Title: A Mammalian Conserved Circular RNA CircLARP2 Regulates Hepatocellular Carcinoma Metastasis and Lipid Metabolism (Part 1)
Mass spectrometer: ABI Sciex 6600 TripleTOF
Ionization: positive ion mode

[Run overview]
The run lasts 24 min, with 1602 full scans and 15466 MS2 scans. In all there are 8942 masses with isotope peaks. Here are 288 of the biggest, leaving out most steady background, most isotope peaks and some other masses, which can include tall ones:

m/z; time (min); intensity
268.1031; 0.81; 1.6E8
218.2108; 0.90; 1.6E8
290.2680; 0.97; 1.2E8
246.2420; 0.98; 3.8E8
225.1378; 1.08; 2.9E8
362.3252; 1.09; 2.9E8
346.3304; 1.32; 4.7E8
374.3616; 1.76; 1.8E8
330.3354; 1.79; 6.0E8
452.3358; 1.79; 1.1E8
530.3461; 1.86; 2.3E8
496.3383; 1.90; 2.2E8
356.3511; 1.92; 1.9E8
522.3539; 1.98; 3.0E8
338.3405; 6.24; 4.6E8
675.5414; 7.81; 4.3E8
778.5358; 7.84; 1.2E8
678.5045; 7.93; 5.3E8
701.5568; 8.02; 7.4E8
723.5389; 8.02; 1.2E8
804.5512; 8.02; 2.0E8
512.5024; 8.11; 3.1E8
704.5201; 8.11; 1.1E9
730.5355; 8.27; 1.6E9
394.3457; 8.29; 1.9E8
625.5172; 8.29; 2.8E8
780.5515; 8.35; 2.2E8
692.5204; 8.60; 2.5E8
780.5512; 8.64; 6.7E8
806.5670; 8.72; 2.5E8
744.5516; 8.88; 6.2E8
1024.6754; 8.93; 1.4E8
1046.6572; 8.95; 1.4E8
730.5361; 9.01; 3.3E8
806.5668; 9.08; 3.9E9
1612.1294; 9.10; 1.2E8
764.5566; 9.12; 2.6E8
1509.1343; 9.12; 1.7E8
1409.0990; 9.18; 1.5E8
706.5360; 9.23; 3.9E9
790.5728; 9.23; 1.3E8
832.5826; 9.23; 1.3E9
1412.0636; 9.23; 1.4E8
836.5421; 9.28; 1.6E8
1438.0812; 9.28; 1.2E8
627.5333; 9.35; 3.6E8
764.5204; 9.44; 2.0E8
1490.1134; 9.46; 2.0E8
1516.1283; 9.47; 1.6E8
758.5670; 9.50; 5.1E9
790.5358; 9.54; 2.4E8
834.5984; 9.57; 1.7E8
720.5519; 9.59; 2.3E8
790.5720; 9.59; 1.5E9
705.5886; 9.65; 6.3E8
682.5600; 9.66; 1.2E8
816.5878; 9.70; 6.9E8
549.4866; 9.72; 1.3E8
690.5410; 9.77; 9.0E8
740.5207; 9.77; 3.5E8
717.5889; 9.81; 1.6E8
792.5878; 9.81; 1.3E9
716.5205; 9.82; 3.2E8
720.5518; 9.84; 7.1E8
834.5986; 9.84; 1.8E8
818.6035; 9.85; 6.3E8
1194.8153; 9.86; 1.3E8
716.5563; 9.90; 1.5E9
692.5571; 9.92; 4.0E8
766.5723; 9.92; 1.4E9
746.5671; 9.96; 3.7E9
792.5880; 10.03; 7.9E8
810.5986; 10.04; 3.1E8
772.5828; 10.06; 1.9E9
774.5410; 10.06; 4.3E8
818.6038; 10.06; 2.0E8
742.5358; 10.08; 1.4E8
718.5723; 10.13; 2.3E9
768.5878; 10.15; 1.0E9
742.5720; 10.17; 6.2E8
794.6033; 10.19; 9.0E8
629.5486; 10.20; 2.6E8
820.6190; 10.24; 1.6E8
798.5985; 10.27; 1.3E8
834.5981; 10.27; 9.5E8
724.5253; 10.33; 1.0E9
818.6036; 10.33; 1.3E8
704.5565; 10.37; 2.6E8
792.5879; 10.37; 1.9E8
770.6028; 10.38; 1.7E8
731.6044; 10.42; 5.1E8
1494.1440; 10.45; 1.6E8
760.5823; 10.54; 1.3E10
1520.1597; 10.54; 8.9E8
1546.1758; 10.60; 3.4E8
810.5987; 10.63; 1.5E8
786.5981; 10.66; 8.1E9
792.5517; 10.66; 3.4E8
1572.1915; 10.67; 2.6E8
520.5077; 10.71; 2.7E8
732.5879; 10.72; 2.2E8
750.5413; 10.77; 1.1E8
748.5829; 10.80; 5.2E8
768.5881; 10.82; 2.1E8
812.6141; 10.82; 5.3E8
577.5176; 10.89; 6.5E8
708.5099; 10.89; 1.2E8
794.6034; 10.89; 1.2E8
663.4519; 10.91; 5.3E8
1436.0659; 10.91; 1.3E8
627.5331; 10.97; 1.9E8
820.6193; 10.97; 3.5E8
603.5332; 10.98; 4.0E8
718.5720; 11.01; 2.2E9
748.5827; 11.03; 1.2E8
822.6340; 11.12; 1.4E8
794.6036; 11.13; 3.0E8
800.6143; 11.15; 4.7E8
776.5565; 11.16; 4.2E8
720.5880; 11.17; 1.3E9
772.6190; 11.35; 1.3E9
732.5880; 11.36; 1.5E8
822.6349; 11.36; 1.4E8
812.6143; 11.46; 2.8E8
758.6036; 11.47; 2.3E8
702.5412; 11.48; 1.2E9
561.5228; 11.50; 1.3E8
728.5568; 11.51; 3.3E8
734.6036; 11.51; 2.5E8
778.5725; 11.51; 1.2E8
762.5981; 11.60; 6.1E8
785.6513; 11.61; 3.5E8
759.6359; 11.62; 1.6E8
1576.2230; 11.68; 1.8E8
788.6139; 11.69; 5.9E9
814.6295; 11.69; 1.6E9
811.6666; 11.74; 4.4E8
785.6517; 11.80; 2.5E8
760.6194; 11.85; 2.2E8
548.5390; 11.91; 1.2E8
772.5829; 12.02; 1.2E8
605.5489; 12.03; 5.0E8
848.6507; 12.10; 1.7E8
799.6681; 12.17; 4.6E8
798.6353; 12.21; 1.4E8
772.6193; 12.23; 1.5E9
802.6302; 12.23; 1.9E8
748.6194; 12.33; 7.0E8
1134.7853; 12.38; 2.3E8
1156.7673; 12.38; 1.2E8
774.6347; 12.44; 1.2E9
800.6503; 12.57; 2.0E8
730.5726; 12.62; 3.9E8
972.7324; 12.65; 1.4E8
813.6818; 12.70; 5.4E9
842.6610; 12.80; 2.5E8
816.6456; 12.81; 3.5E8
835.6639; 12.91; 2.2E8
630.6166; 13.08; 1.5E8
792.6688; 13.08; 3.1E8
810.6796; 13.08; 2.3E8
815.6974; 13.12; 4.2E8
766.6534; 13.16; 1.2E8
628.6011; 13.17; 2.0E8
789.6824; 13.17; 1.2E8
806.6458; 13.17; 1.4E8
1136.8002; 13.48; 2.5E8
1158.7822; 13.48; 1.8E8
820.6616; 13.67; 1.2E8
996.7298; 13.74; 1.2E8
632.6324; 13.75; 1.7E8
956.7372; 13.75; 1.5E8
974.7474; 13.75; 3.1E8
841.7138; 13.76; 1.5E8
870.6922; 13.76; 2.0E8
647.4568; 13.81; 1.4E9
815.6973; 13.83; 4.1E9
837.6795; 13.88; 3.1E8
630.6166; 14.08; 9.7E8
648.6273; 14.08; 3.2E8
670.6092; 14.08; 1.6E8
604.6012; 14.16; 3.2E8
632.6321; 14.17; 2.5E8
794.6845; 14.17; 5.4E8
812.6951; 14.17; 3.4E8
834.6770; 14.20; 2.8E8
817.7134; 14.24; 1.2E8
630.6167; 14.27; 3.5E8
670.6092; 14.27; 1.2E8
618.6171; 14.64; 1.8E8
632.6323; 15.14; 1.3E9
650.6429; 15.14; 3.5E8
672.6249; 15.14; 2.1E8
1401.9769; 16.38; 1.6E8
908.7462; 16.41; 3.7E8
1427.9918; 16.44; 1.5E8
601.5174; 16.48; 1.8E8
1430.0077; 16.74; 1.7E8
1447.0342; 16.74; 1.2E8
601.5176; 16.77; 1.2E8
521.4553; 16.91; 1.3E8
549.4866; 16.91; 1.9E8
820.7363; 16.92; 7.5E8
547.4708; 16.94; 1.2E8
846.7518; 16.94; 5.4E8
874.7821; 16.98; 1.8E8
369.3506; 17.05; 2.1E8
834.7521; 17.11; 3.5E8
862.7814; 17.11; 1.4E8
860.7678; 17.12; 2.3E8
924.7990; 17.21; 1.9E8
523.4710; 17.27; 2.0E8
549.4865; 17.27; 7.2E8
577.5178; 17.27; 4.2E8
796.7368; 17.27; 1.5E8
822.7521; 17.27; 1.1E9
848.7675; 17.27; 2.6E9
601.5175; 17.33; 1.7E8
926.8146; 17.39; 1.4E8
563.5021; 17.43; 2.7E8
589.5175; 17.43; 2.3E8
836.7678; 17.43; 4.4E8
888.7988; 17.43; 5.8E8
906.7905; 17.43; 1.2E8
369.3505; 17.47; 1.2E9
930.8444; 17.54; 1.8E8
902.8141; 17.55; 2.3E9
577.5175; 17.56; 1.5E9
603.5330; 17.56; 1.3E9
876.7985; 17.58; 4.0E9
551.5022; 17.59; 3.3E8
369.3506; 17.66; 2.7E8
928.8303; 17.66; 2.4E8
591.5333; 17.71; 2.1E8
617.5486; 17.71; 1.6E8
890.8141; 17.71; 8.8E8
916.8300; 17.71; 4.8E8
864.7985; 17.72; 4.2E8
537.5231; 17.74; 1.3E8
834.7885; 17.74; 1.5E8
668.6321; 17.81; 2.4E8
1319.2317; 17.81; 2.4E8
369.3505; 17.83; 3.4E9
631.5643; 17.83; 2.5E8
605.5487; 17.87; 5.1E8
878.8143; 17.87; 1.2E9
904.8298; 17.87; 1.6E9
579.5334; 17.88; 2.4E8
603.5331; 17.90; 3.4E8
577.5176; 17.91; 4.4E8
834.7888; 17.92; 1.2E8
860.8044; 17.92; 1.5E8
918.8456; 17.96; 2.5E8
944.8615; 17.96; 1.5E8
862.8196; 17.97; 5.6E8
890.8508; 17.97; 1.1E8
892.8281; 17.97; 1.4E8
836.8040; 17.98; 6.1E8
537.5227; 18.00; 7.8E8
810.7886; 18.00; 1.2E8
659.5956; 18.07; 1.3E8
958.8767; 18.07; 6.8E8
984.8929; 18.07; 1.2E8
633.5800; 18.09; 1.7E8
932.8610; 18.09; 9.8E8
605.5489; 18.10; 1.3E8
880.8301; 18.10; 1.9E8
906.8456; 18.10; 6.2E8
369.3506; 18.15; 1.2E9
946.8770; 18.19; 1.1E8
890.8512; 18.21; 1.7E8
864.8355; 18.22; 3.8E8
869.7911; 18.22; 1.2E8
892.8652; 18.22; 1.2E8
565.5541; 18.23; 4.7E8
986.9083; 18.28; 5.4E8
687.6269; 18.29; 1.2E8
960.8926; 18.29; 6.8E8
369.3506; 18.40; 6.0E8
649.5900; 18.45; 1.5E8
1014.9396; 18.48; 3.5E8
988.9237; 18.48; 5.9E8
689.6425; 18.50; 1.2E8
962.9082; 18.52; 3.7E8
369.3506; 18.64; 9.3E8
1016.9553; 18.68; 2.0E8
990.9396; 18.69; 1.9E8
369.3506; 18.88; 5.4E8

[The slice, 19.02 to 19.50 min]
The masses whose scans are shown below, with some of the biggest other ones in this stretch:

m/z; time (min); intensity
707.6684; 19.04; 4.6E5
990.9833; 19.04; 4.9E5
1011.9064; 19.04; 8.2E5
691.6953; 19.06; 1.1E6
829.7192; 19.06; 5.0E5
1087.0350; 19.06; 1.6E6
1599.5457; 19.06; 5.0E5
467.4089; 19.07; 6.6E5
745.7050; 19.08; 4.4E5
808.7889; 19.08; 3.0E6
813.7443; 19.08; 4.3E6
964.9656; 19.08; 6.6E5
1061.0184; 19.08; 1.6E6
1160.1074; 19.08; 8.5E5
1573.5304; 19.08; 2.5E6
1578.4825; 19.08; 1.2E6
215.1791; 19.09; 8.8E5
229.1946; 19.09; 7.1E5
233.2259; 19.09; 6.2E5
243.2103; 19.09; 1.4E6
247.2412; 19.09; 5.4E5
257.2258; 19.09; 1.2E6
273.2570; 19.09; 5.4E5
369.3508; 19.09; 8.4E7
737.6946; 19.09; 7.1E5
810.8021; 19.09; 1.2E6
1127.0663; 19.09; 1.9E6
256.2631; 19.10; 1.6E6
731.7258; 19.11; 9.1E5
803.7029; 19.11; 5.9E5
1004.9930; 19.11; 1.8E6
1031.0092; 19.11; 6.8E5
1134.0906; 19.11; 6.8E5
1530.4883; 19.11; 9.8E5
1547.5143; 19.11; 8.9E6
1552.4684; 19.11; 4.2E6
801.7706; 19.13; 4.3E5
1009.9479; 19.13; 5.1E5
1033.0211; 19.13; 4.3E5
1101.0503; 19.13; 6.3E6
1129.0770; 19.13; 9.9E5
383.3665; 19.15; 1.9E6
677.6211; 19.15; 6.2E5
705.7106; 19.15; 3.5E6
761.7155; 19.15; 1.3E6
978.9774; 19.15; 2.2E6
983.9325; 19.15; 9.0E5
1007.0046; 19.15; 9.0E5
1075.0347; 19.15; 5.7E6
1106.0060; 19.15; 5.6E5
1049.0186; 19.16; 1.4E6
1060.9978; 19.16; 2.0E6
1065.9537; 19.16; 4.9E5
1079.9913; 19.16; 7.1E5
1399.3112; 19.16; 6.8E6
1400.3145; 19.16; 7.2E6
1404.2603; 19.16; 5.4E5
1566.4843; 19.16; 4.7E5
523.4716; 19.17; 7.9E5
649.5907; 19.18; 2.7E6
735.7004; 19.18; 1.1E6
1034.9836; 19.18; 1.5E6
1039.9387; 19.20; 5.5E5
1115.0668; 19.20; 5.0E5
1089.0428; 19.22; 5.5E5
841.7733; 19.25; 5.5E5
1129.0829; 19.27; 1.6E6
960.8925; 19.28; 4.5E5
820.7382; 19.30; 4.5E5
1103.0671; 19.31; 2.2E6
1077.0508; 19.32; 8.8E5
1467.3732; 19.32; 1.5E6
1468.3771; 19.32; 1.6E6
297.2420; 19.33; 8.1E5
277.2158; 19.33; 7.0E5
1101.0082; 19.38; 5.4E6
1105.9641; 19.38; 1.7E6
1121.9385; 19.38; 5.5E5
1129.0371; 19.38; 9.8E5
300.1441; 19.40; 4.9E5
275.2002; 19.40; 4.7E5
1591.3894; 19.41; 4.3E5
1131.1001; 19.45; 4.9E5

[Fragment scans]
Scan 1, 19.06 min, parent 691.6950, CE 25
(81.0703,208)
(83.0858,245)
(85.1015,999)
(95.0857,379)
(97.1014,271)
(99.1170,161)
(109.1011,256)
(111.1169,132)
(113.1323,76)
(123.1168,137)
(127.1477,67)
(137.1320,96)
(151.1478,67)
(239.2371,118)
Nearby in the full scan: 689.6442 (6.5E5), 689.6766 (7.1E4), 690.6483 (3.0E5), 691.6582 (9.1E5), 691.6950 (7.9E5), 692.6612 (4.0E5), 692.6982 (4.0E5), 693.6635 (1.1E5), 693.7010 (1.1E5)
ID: Fragments with one fitting formula: 109.1011 C8H13+, 97.1014 C7H13+, 95.0857 C7H11+, 85.1015 C6H13+, 83.0858 C6H11+. Formula candidates: C46H91O3+ 0.91. The first would be C46H90O3 as [M+H]+. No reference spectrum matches. The spectrum may be mixed.

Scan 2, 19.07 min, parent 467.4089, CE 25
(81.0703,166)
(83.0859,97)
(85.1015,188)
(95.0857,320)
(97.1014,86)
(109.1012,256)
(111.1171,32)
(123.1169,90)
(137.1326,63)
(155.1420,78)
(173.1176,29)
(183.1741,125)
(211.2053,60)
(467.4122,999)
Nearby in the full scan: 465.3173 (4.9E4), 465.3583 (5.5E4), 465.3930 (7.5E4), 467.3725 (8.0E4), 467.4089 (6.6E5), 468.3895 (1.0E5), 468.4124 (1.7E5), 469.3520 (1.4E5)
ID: Ion formula probably C29H55O4+. Estimated probability 0.56.

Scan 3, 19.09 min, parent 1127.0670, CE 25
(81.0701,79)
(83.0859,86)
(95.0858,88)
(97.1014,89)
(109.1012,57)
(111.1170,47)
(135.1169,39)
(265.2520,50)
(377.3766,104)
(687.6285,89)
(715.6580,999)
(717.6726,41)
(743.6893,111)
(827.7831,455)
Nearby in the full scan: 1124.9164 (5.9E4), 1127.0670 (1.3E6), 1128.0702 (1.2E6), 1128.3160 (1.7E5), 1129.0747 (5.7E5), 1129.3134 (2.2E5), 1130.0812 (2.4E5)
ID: Likely formula C73H136O6 ([M+NH4]+, ion C73H140NO6+). Estimated probability 0.89.

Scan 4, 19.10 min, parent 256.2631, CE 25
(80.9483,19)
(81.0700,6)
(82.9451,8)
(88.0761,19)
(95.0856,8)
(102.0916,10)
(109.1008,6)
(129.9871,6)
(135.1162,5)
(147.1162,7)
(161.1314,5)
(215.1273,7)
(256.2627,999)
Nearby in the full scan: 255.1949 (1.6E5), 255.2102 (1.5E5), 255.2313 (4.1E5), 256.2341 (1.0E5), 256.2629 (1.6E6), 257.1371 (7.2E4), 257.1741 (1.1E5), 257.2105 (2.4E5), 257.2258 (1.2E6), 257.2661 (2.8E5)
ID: Likely formula C16H33NO ([M+H]+, ion C16H34NO+). Estimated probability 0.79.

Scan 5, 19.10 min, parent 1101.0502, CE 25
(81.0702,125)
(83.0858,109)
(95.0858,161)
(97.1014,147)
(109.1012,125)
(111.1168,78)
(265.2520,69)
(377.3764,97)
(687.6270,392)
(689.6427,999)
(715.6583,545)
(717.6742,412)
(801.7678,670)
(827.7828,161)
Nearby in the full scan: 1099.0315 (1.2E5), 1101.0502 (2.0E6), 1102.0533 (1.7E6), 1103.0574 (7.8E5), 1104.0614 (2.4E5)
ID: Assigned product ions: 801.7678 C53H101O4+, 715.6583 C47H87O4+, 689.6427 C45H85O4+. Ion formula probably C71H138NO6+.

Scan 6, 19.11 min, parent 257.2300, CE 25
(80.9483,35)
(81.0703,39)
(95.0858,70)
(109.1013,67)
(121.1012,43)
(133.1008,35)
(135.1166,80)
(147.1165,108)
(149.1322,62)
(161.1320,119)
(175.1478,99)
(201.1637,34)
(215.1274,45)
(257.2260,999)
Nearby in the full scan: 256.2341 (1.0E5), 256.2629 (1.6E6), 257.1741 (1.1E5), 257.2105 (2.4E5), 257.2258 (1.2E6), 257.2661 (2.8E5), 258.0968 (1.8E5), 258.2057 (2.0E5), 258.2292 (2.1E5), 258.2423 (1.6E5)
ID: Formula: undetermined. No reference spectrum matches.

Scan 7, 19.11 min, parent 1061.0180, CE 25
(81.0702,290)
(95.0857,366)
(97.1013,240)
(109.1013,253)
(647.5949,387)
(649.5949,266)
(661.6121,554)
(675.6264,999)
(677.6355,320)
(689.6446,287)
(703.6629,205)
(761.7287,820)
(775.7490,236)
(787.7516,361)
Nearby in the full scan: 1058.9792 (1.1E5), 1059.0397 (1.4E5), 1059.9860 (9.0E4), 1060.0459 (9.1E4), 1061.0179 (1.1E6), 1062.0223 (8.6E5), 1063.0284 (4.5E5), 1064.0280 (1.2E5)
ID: Fragments with one fitting formula: 109.1013 C8H13+, 97.1013 C7H13+, 95.0857 C7H11+, 81.0702 C6H9+. Formula: undetermined. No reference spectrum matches.

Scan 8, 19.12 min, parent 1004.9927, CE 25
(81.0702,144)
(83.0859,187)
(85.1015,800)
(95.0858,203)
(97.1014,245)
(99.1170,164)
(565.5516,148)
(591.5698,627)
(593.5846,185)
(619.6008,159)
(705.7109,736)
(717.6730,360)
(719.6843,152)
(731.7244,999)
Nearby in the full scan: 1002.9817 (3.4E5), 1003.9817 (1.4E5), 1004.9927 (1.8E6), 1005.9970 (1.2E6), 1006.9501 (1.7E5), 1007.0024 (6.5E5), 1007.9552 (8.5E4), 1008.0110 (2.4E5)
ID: Assigned ions: 705.7109 C47H93O3+, 591.5698 C39H75O3+, 97.1014 C7H13+, 95.0858 C7H11+, 85.1015 C6H13+, 83.0859 C6H11+. Ion formula probably C65H130NO5+. Estimated probability 0.56.

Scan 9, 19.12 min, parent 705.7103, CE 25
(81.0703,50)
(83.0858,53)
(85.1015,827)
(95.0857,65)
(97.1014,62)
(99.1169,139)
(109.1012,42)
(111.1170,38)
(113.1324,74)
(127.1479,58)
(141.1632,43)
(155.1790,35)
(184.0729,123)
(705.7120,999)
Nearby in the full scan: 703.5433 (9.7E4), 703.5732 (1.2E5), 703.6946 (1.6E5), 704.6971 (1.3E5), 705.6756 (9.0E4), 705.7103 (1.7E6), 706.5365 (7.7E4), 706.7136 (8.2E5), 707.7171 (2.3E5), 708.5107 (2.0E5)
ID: Formula candidates: C47H93O3+ 0.88. The first would be C47H92O3 as [M+H]+. Under C47H93O3+: fragment formulas: 99.1169 C7H15+, 85.1015 C6H13+. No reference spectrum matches.

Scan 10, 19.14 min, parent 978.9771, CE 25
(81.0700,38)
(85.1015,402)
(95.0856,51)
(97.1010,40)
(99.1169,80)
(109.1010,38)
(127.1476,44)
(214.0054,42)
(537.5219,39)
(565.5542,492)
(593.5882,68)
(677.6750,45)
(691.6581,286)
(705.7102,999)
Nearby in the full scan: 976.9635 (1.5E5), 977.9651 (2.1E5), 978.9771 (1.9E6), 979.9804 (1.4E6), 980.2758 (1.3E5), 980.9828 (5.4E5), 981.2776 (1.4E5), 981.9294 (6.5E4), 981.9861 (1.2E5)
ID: Ion formula probably C63H128NO5+.

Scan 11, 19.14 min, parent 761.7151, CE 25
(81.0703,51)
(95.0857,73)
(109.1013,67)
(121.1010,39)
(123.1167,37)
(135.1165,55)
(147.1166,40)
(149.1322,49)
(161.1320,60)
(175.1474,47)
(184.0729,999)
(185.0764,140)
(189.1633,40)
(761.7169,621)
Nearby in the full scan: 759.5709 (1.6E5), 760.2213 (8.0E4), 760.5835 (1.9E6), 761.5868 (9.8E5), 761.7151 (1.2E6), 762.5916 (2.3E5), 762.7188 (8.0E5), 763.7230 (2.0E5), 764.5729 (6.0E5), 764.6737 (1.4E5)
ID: Fragments with one fitting formula: 135.1165 C10H15+, 109.1013 C8H13+, 95.0857 C7H11+, 81.0703 C6H9+. Formula: undetermined. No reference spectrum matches.

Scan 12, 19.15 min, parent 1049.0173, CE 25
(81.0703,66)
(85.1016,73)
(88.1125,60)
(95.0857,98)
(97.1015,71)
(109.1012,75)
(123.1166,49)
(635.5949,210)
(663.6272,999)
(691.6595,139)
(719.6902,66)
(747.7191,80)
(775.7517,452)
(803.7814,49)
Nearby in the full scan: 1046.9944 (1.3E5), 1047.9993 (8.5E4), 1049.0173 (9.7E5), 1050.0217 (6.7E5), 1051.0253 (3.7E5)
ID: Ion formula probably C67H134NO6+.

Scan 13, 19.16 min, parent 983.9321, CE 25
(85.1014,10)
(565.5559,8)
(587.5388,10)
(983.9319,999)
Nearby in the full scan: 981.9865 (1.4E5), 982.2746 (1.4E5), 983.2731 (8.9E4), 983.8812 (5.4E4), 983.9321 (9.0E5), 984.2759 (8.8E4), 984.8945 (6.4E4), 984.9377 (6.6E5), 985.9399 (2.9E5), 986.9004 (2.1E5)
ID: Ion formula probably C63H124NaO5+.

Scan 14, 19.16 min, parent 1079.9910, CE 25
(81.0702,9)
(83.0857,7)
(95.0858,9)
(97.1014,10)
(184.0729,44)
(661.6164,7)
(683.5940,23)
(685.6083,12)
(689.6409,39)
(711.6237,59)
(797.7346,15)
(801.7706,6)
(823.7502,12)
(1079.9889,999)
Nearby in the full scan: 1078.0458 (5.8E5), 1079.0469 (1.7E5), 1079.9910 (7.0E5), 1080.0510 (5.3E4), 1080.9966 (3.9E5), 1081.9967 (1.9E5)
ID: Fragments with one fitting formula: 97.1014 C7H13+, 95.0858 C7H11+, 83.0857 C6H11+, 81.0702 C6H9+. Formula: undetermined. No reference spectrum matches.

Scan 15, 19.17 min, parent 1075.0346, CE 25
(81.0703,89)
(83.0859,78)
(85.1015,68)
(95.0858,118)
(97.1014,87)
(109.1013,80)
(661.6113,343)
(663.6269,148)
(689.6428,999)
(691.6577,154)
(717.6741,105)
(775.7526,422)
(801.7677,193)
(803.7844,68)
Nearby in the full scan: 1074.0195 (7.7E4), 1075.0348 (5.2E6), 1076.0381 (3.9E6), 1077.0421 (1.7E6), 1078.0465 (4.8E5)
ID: Fragment formulas: 775.7526 C51H99O4+, 689.6428 C45H85O4+, 661.6113 C43H81O4+. Ion formula probably C69H136NO6+.

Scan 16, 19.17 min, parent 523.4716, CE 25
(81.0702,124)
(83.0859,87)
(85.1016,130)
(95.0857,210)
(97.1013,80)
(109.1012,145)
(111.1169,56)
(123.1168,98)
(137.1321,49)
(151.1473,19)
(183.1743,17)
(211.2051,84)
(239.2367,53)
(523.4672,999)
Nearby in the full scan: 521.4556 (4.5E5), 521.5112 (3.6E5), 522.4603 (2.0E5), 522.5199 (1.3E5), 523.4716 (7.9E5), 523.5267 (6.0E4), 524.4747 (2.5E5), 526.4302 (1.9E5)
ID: Formula candidates: C33H63O4+ 0.82; C34H59N4+ 0.08. The first would be C33H62O4 as [M+H]+. Under C33H63O4+: assigned ions: 123.1168 C9H15+, 109.1012 C8H13+, 95.0857 C7H11+, 85.1016 C6H13+, 83.0859 C6H11+, 81.0702 C6H9+. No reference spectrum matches.

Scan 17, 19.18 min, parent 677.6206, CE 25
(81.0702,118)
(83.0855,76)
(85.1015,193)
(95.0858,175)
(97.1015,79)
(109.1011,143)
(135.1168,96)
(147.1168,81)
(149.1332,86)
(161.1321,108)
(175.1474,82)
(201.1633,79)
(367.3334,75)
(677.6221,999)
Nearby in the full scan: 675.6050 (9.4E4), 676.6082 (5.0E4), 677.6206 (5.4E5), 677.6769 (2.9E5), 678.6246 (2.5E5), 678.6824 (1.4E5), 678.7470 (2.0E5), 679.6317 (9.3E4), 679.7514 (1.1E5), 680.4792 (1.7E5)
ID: Fragments with one fitting formula: 161.1321 C12H17+, 109.1011 C8H13+, 95.0858 C7H11+, 85.1015 C6H13+, 81.0702 C6H9+. Formula candidates: C47H81O2+ 0.84. The first would be C47H80O2 as [M+H]+. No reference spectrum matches.

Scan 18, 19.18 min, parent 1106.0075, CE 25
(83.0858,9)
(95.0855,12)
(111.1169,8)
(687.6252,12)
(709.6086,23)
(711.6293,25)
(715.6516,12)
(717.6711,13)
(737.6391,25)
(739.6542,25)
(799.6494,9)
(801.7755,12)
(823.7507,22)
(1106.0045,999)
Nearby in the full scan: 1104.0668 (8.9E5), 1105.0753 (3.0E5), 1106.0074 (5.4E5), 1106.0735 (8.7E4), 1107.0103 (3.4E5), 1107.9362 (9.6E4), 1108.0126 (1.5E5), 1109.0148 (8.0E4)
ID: Ion formula probably C71H134NaO6+.

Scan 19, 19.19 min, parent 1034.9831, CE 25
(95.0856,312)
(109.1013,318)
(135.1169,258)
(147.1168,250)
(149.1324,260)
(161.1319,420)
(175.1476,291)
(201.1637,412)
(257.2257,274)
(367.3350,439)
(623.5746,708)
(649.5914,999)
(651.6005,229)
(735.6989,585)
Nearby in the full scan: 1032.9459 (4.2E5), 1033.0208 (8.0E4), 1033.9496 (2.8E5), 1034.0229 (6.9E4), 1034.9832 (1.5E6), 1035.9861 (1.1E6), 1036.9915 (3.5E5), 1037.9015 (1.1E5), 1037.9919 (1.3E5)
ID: Fragments with one fitting formula: 149.1324 C11H17+, 147.1168 C11H15+, 135.1169 C10H15+, 109.1013 C8H13+, 95.0856 C7H11+. Formula: undetermined. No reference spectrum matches.

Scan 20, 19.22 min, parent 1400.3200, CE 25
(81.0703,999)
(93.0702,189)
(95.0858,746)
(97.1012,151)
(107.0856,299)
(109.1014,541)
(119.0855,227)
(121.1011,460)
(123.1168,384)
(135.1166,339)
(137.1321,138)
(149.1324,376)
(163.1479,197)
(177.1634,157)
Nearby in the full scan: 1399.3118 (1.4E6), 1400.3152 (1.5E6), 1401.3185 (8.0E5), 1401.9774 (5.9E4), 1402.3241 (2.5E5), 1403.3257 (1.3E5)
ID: Fragments with one fitting formula: 123.1168 C9H15+, 121.1011 C9H13+, 109.1014 C8H13+, 95.0858 C7H11+, 81.0703 C6H9+. Formula: undetermined. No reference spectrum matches.

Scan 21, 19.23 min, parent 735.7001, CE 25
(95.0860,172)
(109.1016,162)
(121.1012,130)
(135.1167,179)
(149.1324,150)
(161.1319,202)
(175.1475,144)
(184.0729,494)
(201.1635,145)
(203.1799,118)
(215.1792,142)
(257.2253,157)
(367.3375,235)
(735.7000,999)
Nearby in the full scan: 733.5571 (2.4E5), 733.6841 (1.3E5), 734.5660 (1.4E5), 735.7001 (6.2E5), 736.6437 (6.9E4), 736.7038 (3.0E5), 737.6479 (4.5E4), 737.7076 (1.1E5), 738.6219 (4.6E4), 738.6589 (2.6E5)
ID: Fragments with one fitting formula: 149.1324 C11H17+, 135.1167 C10H15+, 121.1012 C9H13+, 109.1016 C8H13+, 95.0860 C7H11+. Formula: undetermined. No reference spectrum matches.

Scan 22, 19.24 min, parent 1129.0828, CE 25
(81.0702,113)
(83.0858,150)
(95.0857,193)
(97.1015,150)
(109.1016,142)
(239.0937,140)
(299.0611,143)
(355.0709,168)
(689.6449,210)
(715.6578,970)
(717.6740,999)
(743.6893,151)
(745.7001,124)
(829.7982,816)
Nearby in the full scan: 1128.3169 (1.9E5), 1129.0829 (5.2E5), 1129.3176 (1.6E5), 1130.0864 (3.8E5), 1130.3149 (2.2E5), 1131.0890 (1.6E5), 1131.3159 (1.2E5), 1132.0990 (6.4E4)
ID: Fragments with one fitting formula: 109.1016 C8H13+, 97.1015 C7H13+, 95.0857 C7H11+, 83.0858 C6H11+, 81.0702 C6H9+. Formula: undetermined. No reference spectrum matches.

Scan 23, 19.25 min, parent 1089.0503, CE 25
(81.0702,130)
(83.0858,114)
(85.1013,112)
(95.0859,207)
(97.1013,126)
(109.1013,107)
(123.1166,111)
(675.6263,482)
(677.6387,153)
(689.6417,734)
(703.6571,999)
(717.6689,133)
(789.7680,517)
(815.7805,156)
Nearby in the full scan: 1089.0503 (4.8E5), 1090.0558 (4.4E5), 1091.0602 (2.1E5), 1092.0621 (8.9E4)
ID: Fragments with one fitting formula: 97.1013 C7H13+, 95.0859 C7H11+, 85.1013 C6H13+, 83.0858 C6H11+, 81.0702 C6H9+. Formula: undetermined. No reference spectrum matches.

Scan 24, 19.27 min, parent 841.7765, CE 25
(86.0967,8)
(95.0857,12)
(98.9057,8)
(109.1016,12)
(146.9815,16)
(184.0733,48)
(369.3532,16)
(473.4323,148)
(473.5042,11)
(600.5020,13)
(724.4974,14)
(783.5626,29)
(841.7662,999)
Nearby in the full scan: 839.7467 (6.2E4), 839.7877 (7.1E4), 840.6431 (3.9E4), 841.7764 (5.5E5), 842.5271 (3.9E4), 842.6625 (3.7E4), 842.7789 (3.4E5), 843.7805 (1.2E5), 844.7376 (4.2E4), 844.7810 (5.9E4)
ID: Fragments with one fitting formula: 109.1016 C8H13+, 95.0857 C7H11+, 86.0967 C5H12N+. Formula: undetermined. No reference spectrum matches.

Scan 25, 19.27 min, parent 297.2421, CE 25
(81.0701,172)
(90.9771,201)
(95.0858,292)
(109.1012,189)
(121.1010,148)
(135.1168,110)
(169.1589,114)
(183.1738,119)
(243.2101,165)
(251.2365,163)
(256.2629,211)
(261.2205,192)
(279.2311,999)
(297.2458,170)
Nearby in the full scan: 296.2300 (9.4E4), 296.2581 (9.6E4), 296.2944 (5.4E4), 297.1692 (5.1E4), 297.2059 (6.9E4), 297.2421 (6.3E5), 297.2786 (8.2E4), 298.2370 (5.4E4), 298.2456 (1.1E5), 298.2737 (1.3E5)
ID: The ion is C18H33O3+. Estimated probability 0.99.

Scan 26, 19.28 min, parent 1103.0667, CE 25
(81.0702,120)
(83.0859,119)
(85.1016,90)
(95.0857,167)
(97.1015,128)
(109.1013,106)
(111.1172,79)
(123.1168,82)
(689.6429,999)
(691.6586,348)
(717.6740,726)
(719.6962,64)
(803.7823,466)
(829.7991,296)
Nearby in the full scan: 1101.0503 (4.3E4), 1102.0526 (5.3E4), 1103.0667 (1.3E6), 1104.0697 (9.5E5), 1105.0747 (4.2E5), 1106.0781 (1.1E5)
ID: Fragments with one fitting formula: 109.1013 C8H13+, 97.1015 C7H13+, 95.0857 C7H11+, 83.0859 C6H11+, 81.0702 C6H9+. Formula: undetermined. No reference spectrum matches.

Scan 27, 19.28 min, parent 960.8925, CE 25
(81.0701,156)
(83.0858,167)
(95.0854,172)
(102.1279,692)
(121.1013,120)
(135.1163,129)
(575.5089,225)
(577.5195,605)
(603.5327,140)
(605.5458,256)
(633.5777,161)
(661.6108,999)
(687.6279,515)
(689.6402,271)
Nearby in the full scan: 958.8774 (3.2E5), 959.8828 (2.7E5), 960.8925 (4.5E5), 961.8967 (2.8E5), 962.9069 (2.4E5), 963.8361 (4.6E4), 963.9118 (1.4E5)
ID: The ion is C61H118NO6+. Estimated probability 1.00.

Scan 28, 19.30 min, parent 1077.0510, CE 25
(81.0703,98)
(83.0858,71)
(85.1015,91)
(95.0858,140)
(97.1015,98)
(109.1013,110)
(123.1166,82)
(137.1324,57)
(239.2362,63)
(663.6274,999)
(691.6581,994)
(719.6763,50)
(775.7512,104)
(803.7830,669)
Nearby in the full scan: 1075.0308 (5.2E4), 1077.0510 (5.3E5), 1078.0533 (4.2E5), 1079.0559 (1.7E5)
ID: Likely formula C69H134O6 ([M+NH4]+, ion C69H138NO6+). Estimated probability 0.92. Likely class: Glycerolipids.

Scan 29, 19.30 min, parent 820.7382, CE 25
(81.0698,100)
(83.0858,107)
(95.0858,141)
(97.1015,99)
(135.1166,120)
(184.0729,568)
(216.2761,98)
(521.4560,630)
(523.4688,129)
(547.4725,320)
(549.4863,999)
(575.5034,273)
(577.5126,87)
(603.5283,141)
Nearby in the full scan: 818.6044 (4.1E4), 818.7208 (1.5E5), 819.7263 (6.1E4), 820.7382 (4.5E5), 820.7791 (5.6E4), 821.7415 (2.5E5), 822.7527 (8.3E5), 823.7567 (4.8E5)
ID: triacylglycerol; TG 48:2; C51H94O6; [M+NH4]+.

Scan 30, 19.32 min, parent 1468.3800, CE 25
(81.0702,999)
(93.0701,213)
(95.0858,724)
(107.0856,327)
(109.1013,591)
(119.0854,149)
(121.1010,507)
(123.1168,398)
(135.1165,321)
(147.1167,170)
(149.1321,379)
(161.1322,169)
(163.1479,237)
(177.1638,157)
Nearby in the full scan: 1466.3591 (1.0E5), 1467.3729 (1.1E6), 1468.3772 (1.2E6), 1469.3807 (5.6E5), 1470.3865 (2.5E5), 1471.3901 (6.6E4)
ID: Fragments with one fitting formula: 123.1168 C9H15+, 121.1010 C9H13+, 109.1013 C8H13+, 95.0858 C7H11+, 81.0702 C6H9+. Formula: undetermined. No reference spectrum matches.

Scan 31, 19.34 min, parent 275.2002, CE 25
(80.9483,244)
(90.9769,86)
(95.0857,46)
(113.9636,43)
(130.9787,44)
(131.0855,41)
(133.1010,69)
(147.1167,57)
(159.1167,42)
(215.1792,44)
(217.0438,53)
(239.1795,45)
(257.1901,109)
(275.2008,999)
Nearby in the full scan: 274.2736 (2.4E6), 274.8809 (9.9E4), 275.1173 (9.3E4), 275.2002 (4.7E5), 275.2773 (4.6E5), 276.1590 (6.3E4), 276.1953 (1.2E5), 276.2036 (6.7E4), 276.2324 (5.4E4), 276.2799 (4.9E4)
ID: Losses from the precursor: H2O to 257.1901. The ion is C18H27O2+. Estimated probability 0.97. The spectrum may be mixed.

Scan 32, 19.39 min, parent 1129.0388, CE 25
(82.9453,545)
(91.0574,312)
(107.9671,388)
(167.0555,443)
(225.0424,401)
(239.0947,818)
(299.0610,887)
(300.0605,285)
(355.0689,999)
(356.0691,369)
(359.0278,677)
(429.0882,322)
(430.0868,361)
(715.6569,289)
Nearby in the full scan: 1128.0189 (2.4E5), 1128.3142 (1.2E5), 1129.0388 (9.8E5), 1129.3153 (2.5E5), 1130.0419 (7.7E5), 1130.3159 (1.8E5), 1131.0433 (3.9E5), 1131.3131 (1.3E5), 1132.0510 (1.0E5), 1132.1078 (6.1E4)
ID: Reads as siloxane background ion. Estimated probability 0.95.

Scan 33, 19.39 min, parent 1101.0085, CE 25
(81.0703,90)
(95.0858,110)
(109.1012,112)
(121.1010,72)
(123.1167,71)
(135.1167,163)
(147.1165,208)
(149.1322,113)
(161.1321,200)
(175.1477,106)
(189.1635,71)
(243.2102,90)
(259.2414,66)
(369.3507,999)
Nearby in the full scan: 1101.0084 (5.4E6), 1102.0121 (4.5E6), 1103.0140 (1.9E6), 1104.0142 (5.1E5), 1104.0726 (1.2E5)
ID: Fragments with one fitting formula: 161.1321 C12H17+, 149.1322 C11H17+, 147.1165 C11H15+, 135.1167 C10H15+, 109.1012 C8H13+. Formula: undetermined. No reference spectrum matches.

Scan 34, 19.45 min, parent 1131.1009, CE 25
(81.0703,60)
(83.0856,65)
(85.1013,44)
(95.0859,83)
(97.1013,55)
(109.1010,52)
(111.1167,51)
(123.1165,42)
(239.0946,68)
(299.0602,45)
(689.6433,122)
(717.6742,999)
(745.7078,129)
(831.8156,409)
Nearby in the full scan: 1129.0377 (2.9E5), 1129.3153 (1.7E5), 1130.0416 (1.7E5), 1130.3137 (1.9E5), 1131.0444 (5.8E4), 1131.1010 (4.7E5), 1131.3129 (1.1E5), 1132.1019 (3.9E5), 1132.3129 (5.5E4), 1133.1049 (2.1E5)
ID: Fragments with one fitting formula: 109.1010 C8H13+, 97.1013 C7H13+, 95.0859 C7H11+, 83.0856 C6H11+, 81.0703 C6H9+. Formula: undetermined. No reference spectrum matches.

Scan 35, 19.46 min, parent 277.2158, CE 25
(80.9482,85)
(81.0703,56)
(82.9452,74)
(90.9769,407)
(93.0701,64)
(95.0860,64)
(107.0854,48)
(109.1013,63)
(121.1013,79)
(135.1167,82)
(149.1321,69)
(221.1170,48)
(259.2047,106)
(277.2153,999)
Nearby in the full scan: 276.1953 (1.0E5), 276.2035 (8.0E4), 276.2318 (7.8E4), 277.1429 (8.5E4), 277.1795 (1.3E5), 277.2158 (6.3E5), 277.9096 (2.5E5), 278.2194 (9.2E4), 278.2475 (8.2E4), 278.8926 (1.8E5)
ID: Assigned ions: 149.1321 C11H17+, 135.1167 C10H15+, 121.1013 C9H13+, 93.0701 C7H9+. The ion is C18H29O2+.

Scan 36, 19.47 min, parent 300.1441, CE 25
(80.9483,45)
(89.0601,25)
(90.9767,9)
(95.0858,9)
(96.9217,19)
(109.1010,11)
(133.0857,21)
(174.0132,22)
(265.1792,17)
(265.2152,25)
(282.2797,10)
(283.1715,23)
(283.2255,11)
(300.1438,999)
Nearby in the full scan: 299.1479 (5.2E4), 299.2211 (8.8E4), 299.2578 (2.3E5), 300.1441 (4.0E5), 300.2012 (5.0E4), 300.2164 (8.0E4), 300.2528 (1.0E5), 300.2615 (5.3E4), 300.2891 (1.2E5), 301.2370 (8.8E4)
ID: Fragments with one fitting formula: 133.0857 C6H13O3+, 109.1010 C8H13+, 95.0858 C7H11+, 89.0601 C4H9O2+. Commonly read as 133.0857 (polyethylene glycol unit), 89.0601 (polyethylene glycol unit), though other structures fit. Formula: undetermined. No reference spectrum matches. The spectrum may be mixed.

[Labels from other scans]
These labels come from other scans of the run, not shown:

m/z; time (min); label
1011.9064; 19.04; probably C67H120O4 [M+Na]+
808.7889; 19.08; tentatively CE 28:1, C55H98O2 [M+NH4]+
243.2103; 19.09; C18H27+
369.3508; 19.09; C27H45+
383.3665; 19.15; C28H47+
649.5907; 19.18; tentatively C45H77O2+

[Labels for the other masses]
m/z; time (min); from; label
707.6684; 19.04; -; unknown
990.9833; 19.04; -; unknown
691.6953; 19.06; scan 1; unknown
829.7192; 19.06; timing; probably [M+K]+ of the molecule that gives 808.7889 (tentatively CE 28:1)
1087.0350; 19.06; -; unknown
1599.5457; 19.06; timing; probably [2M+NH4]+ of the molecule that gives 808.7889 (tentatively CE 28:1)
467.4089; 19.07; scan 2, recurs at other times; tentatively C29H55O4+ (perhaps background, or a peak's tail)
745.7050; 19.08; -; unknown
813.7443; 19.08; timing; probably [M+Na]+ of the molecule that gives 808.7889 (tentatively CE 28:1)
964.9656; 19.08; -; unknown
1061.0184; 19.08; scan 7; unknown
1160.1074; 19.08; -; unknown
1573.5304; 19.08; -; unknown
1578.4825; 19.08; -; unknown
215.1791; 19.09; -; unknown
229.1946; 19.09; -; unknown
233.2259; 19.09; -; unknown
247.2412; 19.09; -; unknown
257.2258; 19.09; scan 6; unknown
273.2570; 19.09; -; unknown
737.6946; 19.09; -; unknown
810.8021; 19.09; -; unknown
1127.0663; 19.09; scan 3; probably C73H136O6 [M+NH4]+
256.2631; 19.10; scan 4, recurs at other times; probably C16H33NO [M+H]+ (perhaps background, or a peak's tail)
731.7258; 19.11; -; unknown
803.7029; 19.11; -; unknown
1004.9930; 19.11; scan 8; tentatively C65H130NO5+
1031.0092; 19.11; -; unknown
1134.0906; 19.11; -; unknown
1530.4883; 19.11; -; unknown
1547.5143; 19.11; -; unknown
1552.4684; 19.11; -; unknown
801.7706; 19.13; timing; probably an in-source fragment of the molecule that gives 1101.0503 (tentatively C71H138NO6+)
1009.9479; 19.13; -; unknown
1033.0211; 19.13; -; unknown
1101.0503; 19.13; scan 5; tentatively C71H138NO6+
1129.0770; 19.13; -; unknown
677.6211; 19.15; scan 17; unknown
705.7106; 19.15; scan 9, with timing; probably an in-source fragment of the molecule that gives 978.9774 (tentatively C63H128NO5+)
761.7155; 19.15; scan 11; unknown
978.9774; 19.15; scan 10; tentatively C63H128NO5+
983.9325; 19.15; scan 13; tentatively C63H124NaO5+
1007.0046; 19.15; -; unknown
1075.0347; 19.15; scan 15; tentatively C69H136NO6+
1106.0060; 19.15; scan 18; tentatively C71H134NaO6+
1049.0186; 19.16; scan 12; tentatively C67H134NO6+
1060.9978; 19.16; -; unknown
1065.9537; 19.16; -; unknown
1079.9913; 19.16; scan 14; unknown
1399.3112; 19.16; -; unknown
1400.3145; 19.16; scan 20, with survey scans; probably an isotope peak of 1399.3112
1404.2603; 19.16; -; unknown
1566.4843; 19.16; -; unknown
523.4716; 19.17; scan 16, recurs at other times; unknown (perhaps background, or a peak's tail)
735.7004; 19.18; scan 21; unknown
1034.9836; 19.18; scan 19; unknown
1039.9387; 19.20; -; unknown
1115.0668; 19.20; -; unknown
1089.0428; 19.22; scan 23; unknown
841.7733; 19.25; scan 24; unknown
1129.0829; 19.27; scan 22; unknown
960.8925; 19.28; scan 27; C61H118NO6+
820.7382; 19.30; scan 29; TG 48:2, C51H94O6 [M+NH4]+
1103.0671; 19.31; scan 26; unknown
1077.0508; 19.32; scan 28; probably C69H134O6 [M+NH4]+
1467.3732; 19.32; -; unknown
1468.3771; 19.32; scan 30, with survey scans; probably an isotope peak of 1467.3732
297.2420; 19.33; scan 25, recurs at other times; C18H33O3+ (perhaps background, or a peak's tail)
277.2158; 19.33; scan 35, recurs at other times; probably C18H29O2+ (perhaps background, or a peak's tail)
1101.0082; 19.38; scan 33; unknown
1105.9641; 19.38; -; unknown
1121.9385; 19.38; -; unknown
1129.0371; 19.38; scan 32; probably a siloxane background ion
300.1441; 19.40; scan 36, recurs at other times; unknown (perhaps background, or a peak's tail)
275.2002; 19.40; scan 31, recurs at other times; C18H27O2+ (the spectrum may be mixed) (perhaps background, or a peak's tail)
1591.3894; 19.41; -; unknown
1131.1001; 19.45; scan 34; unknown

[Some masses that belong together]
- At 19.08 min, 4 masses probably come from one molecule, tentatively CE 28:1 (C55H98O2): 808.7889 [M+NH4]+, 813.7443 [M+Na]+, 829.7192 [M+K]+ and 1599.5457 [2M+NH4]+.